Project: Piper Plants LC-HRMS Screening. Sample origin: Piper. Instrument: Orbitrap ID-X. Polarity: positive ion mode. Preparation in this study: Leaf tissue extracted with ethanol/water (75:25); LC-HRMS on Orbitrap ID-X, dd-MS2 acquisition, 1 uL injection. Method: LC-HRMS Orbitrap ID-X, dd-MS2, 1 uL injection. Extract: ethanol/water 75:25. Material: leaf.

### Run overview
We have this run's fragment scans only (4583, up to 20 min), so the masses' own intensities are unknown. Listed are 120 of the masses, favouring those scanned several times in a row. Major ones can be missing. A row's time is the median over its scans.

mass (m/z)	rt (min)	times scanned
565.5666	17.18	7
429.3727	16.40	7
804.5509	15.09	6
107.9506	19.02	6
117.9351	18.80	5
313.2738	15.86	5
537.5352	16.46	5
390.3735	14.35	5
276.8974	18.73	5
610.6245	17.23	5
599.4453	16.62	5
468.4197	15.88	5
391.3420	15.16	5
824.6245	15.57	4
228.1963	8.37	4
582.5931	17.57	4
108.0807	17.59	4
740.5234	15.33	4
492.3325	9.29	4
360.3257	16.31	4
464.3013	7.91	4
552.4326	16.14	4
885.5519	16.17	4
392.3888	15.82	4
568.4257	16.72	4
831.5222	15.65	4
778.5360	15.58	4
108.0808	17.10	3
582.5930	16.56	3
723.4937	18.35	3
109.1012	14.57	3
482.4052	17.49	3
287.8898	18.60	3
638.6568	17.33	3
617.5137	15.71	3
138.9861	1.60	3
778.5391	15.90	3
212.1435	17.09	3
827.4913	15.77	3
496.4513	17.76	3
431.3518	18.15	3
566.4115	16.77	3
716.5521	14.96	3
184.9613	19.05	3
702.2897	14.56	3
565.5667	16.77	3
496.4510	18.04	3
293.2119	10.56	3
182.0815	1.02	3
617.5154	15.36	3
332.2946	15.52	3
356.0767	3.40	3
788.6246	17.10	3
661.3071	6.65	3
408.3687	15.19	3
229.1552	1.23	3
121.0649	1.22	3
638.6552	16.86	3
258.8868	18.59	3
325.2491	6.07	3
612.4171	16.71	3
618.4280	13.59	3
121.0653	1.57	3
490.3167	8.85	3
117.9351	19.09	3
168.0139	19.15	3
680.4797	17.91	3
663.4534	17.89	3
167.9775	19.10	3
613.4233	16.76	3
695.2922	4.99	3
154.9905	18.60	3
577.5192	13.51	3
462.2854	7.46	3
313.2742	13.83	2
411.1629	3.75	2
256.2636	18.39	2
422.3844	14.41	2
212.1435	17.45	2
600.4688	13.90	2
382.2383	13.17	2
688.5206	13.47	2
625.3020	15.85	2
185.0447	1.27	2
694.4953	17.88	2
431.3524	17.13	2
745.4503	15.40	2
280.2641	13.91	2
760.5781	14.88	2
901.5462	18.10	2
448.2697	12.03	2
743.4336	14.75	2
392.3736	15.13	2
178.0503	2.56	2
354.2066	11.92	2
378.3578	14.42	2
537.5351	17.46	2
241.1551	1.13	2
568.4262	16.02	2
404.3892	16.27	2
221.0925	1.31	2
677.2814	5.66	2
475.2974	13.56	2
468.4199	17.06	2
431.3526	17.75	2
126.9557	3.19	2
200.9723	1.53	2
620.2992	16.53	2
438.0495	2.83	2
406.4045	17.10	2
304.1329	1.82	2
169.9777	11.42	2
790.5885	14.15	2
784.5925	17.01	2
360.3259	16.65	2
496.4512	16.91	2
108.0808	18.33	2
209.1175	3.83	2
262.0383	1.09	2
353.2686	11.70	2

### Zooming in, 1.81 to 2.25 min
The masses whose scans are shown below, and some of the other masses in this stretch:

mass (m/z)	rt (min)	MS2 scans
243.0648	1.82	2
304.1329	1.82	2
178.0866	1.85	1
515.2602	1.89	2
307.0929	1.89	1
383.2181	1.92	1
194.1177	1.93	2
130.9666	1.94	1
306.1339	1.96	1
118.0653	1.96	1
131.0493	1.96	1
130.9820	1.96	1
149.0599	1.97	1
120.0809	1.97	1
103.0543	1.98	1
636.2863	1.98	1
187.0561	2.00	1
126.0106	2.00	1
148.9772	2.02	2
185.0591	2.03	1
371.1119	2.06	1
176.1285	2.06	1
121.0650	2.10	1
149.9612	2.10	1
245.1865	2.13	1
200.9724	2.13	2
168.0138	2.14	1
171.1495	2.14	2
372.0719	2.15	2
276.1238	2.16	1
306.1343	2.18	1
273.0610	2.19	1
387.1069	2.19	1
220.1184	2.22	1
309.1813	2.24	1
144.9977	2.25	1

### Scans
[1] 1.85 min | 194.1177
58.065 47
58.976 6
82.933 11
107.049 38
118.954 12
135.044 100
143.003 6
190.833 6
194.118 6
[M]+ of C11H16NO2; a weak lead is (4-carboxyphenyl)methyl-trimethylazanium, C[N+](C)(C)Cc1ccc(C(=O)O)cc1 or something close to it.
Peak formulas, by exact mass: 194.118: C11H16NO2+ precursor | 135.044: C8H7O2+ (C3H9N lost) | 107.049: C7H7O+ (C4H9NO lost) | 58.065: C3H8N+
Ranked candidates for C11H16NO2 [M]+: (4-carboxyphenyl)methyl-trimethylazanium, C[N+](C)(C)Cc1ccc(C(=O)O)cc1, p=0.34 | (3-carboxyphenyl)methyl-trimethylazanium, C[N+](C)(C)Cc1cccc(C(=O)O)c1, p=0.06 | something else, p=0.60

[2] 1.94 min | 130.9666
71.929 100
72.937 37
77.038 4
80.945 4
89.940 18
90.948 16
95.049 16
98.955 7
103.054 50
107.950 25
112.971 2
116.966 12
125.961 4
Likely inorganic or metal-containing ion.

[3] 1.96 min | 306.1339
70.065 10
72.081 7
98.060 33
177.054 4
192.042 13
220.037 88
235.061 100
The ion is C16H20NO5+.
Peak formulas, by exact mass: 235.061: C12H11O5+ (C4H9N lost) | 220.037: C11H8O5+• | 192.042: C10H8O4+• | 98.060: C5H8NO+ | 72.081: C4H10N+ | 70.065: C4H8N+

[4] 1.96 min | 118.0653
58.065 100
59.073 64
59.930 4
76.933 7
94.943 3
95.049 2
The ion is C8H8N+.

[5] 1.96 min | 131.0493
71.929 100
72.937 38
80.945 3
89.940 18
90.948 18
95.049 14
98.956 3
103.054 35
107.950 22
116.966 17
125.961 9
The ion is C9H7O+. Some main peaks are unassigned, so the spectrum may be mixed.

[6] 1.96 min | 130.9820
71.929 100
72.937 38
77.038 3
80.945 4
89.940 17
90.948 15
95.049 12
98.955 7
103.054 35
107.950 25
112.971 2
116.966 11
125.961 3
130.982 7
Likely inorganic or metal-containing ion.

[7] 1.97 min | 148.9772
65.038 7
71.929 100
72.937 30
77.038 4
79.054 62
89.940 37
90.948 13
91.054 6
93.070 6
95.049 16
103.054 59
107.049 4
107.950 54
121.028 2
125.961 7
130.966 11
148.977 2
Likely inorganic or metal-containing ion.

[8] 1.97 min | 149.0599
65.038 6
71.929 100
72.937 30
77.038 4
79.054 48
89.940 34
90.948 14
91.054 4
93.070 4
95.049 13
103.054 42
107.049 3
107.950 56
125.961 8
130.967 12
Best ion formula, uncertain: C9H9O2+. Some main peaks are unassigned, so the spectrum may be mixed.

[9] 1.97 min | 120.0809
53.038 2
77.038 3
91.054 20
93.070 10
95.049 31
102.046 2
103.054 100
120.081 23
The ion is C8H10N+.
Peak formulas, by exact mass: 120.081: C8H10N+ precursor | 103.054: C8H7+ (NH3 lost) | 93.070: C7H9+ (HCN lost) | 91.054: C7H7+ (CH3N lost)

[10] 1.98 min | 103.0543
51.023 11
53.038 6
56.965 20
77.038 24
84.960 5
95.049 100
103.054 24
The ion is C8H7+. Possibly formed in the source. Some main peaks are unassigned, so the spectrum may be mixed.

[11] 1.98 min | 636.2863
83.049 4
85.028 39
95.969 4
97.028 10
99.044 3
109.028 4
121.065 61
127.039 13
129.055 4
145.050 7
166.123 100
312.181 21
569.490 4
Level 4: C28H46NO15+.
Peak formulas, by exact mass: 312.181: C16H26NO5+ | 166.123: C10H16NO+ | 145.050: C6H9O4+ | 129.055: C6H9O3+ | 127.039: C6H7O3+ | 121.065: C8H9O+ | 109.028: C6H5O2+ | 97.028: C5H5O2+ | 85.028: C4H5O2+

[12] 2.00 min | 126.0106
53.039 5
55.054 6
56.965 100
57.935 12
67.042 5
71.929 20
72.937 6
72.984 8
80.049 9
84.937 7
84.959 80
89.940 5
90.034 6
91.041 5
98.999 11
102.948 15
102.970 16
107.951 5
Likely inorganic or metal-containing ion.

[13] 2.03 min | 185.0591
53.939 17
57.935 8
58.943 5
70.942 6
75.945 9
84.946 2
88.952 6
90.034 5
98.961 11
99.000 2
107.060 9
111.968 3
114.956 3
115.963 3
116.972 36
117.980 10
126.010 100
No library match. No confident formula. By mass alone: 107.060 C6H7N2+, 90.034 C6H4N+.

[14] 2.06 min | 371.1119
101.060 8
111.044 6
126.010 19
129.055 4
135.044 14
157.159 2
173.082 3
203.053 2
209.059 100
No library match. No confident formula. Losses from the precursor: C6H10O5 to 209.059. By mass alone: 111.044 C6H7O2+, 101.060 C5H9O2+.

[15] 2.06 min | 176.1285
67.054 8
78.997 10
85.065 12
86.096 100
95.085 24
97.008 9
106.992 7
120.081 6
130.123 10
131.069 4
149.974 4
C8H18NO3+; most likely C8H17NO3 as [M+H]+. No structure assigned.
Peak formulas, by exact mass: 130.123: C7H16NO+ (CH2O2 lost) | 95.085: C7H11+ | 86.096: C5H12N+ (C3H6O3 lost) | 85.065: C5H9O+ (C3H9NO2 lost) | 67.054: C5H7+

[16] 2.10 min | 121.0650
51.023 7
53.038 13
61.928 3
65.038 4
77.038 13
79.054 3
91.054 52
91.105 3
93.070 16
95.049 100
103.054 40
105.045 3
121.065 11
The ion is C8H9O+.
Peak formulas, by exact mass: 121.065: C8H9O+ precursor | 103.054: C8H7+ (H2O lost) | 95.049: C6H7O+ (C2H2 lost) | 93.070: C7H9+ (CO lost) | 91.054: C7H7+ (CH2O lost) | 77.038: C6H5+ (C2H4O lost) | 65.038: C5H5+ (C3H4O lost) | 53.038: C4H5+ (C4H4O lost) | 51.023: C4H3+ (C4H6O lost)

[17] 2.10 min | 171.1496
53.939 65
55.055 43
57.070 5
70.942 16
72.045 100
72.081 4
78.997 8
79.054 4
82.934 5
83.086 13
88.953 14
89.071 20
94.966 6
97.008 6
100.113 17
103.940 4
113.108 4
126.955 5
C9H19N2O+; most likely C9H18N2O as [M+H]+. No structure assigned.
Peak formulas, by exact mass: 113.108: C6H13N2+ (C3H6O lost) | 100.113: C6H14N+ (C3H5NO lost) | 89.071: C3H9N2O+ (C6H10 lost) | 83.086: C6H11+ (C3H8N2O lost) | 72.045: C3H6NO+ (C6H13N lost) | 57.070: C4H9+ | 55.055: C4H7+
Ranked candidates for C9H18N2O [M+H]+: 3-Cyclohexyl-1,1-dimethylurea, CN(C)C(=O)NC1CCCCC1, p=0.34 | something else, p=0.66

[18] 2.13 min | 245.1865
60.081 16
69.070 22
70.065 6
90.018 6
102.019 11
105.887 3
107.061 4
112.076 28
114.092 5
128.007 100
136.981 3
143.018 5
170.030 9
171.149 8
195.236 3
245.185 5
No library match. No confident formula. By mass alone: 171.149 C9H19N2O+, 112.076 C6H10NO+, 102.019 C3H4NO3+, 70.065 C4H8N+, 69.070 C5H9+, 60.081 C3H10N+.

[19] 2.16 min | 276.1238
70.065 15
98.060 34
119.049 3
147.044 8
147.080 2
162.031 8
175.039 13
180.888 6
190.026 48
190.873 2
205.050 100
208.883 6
C15H18NO4+; most likely C15H17NO4 as [M+H]+. No structure assigned.
Peak formulas, by exact mass: 205.050: C11H9O4+ (C4H9N lost) | 190.026: C10H6O4+• | 175.039: C10H7O3+ | 147.044: C9H7O2+ | 98.060: C5H8NO+ | 70.065: C4H8N+
Ranked candidates for C15H17NO4 [M+H]+: COc1cc2c(cc1C=CC(=O)N1CCCC1)OCO2, p=0.49 | COc1cc(C=CC(=O)N2CCCC2)cc2c1OCO2, p=0.05 | something else, p=0.46

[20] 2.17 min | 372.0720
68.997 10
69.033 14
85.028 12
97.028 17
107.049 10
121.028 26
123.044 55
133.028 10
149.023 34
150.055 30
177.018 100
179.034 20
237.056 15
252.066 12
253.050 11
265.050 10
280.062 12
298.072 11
C18H14NO8+; most likely C18H13NO8 as [M+H]+. No structure assigned.
Peak formulas, by exact mass: 265.050: C16H9O4+ | 253.050: C15H9O4+ | 179.034: C9H7O4+ | 177.018: C9H5O4+ | 150.055: C8H8NO2+ | 149.023: C8H5O3+ | 133.028: C8H5O2+ | 123.044: C7H7O2+ | 121.028: C7H5O2+ | 107.049: C7H7O+ | 97.028: C5H5O2+ | 85.028: C4H5O2+ | 69.033: C4H5O+ | 68.997: C3HO2+

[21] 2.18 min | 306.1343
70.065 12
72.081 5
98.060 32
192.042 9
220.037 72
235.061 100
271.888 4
The ion is C16H20NO5+.
Peak formulas, by exact mass: 235.061: C12H11O5+ (C4H9N lost) | 220.037: C11H8O5+• | 98.060: C5H8NO+ | 72.081: C4H10N+ | 70.065: C4H8N+

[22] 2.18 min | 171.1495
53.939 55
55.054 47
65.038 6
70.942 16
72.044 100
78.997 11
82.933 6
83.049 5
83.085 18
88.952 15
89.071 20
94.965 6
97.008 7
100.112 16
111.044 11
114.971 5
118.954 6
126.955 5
C9H19N2O+; most likely C9H18N2O as [M+H]+. No structure assigned.
Peak formulas, by exact mass: 100.112: C6H14N+ (C3H5NO lost) | 89.071: C3H9N2O+ (C6H10 lost) | 83.085: C6H11+ (C3H8N2O lost) | 83.049: C5H7O+ (C4H12N2 lost) | 72.044: C3H6NO+ (C6H13N lost) | 65.038: C5H5+ | 55.054: C4H7+
Ranked candidates for C9H18N2O [M+H]+: 3-Cyclohexyl-1,1-dimethylurea, CN(C)C(=O)NC1CCCCC1, p=0.45 | something else, p=0.55

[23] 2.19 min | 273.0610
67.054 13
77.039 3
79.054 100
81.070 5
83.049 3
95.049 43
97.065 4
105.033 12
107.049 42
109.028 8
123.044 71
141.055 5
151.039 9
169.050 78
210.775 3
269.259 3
The ion is best explained as C11H13O8+.
Peak formulas, by exact mass: 169.050: C8H9O4+ | 151.039: C8H7O3+ | 141.055: C7H9O3+ | 123.044: C7H7O2+ | 109.028: C6H5O2+ | 107.049: C7H7O+ | 105.033: C7H5O+ | 97.065: C6H9O+ | 95.049: C6H7O+ | 81.070: C6H9+ | 79.054: C6H7+ | 67.054: C5H7+

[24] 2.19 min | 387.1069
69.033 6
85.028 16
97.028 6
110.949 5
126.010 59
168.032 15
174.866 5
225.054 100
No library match. Formula candidates: C14H20N4O7P+ 0.11; C12H23N2O10S+ 0.09. Losses from the precursor: C6H10O5 to 225.054. By mass alone: 97.028 C5H5O2+, 85.028 C4H5O2+, 69.033 C4H5O+.

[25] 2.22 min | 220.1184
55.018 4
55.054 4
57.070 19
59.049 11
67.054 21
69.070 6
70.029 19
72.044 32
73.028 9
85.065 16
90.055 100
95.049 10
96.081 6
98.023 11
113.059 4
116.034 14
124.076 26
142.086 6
Level 2: pantothenic acid | C9H17NO5 | [M+H]+ | CC(C)(CO)C(O)C(=O)NCCC(=O)O. Compound class: Organic oxygen compounds / Organooxygen compounds.
Peak formulas, by exact mass: 142.086: C7H12NO2+ (C2H6O3 lost) | 124.076: C7H10NO+ | 116.034: C4H6NO3+ (*C(=O)NCCC(=O)O) | 113.059: C6H9O2+ | 98.023: C4H4NO2+ | 96.081: C6H10N+ | 95.049: C6H7O+ | 90.055: C3H8NO2+ | 85.065: C5H9O+ | 73.028: C3H5O2+ | 72.044: C3H6NO+ | 70.029: C3H4NO+ | 69.070: C5H9+ | 67.054: C5H7+ | 59.049: C3H7O+ | 57.070: C4H9+ | 55.054: C4H7+ | 55.018: C3H3O+

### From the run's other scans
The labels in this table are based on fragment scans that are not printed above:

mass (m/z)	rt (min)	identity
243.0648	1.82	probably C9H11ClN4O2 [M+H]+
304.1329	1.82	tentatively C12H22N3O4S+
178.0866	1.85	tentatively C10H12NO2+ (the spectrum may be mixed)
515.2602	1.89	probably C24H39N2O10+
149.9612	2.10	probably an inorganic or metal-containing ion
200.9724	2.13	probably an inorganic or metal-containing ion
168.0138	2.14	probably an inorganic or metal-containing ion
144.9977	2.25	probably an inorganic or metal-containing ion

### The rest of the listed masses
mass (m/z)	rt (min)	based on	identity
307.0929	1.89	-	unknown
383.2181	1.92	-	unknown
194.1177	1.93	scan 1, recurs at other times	tentatively (4-carboxyphenyl)methyl-trimethylazanium or an isomer, C11H16NO2 [M]+, usually a lab contaminant (perhaps background, or a peak's tail)
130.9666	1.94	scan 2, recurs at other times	probably an inorganic or metal-containing ion (perhaps background, or a peak's tail)
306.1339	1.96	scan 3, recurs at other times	C16H20NO5+ (perhaps background, or a peak's tail)
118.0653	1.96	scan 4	probably C8H8N+
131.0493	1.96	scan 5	probably C9H7O+ (the spectrum may be mixed)
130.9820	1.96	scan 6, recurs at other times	probably an inorganic or metal-containing ion (perhaps background, or a peak's tail)
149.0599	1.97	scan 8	tentatively C9H9O2+ (the spectrum may be mixed)
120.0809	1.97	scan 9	C8H10N+
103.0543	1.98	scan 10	probably C8H7+ (the spectrum may be mixed)
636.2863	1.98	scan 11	C28H46NO15+
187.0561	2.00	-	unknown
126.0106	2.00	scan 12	probably an inorganic or metal-containing ion
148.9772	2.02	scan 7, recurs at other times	probably an inorganic or metal-containing ion (perhaps background, or a peak's tail)
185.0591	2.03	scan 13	unknown
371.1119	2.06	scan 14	unknown
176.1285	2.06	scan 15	probably C8H17NO3 [M+H]+
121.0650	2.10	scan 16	C8H9O+
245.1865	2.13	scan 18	unknown
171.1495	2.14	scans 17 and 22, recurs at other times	probably C9H18N2O [M+H]+ (perhaps background, or a peak's tail)
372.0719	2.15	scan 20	probably C18H13NO8 [M+H]+
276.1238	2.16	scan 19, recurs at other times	probably C15H17NO4 [M+H]+ (perhaps background, or a peak's tail)
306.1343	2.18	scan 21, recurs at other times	C16H20NO5+ (perhaps background, or a peak's tail)
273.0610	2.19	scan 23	C11H13O8+
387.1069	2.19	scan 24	unknown
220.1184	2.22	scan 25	putatively pantothenic acid, C9H17NO5 [M+H]+
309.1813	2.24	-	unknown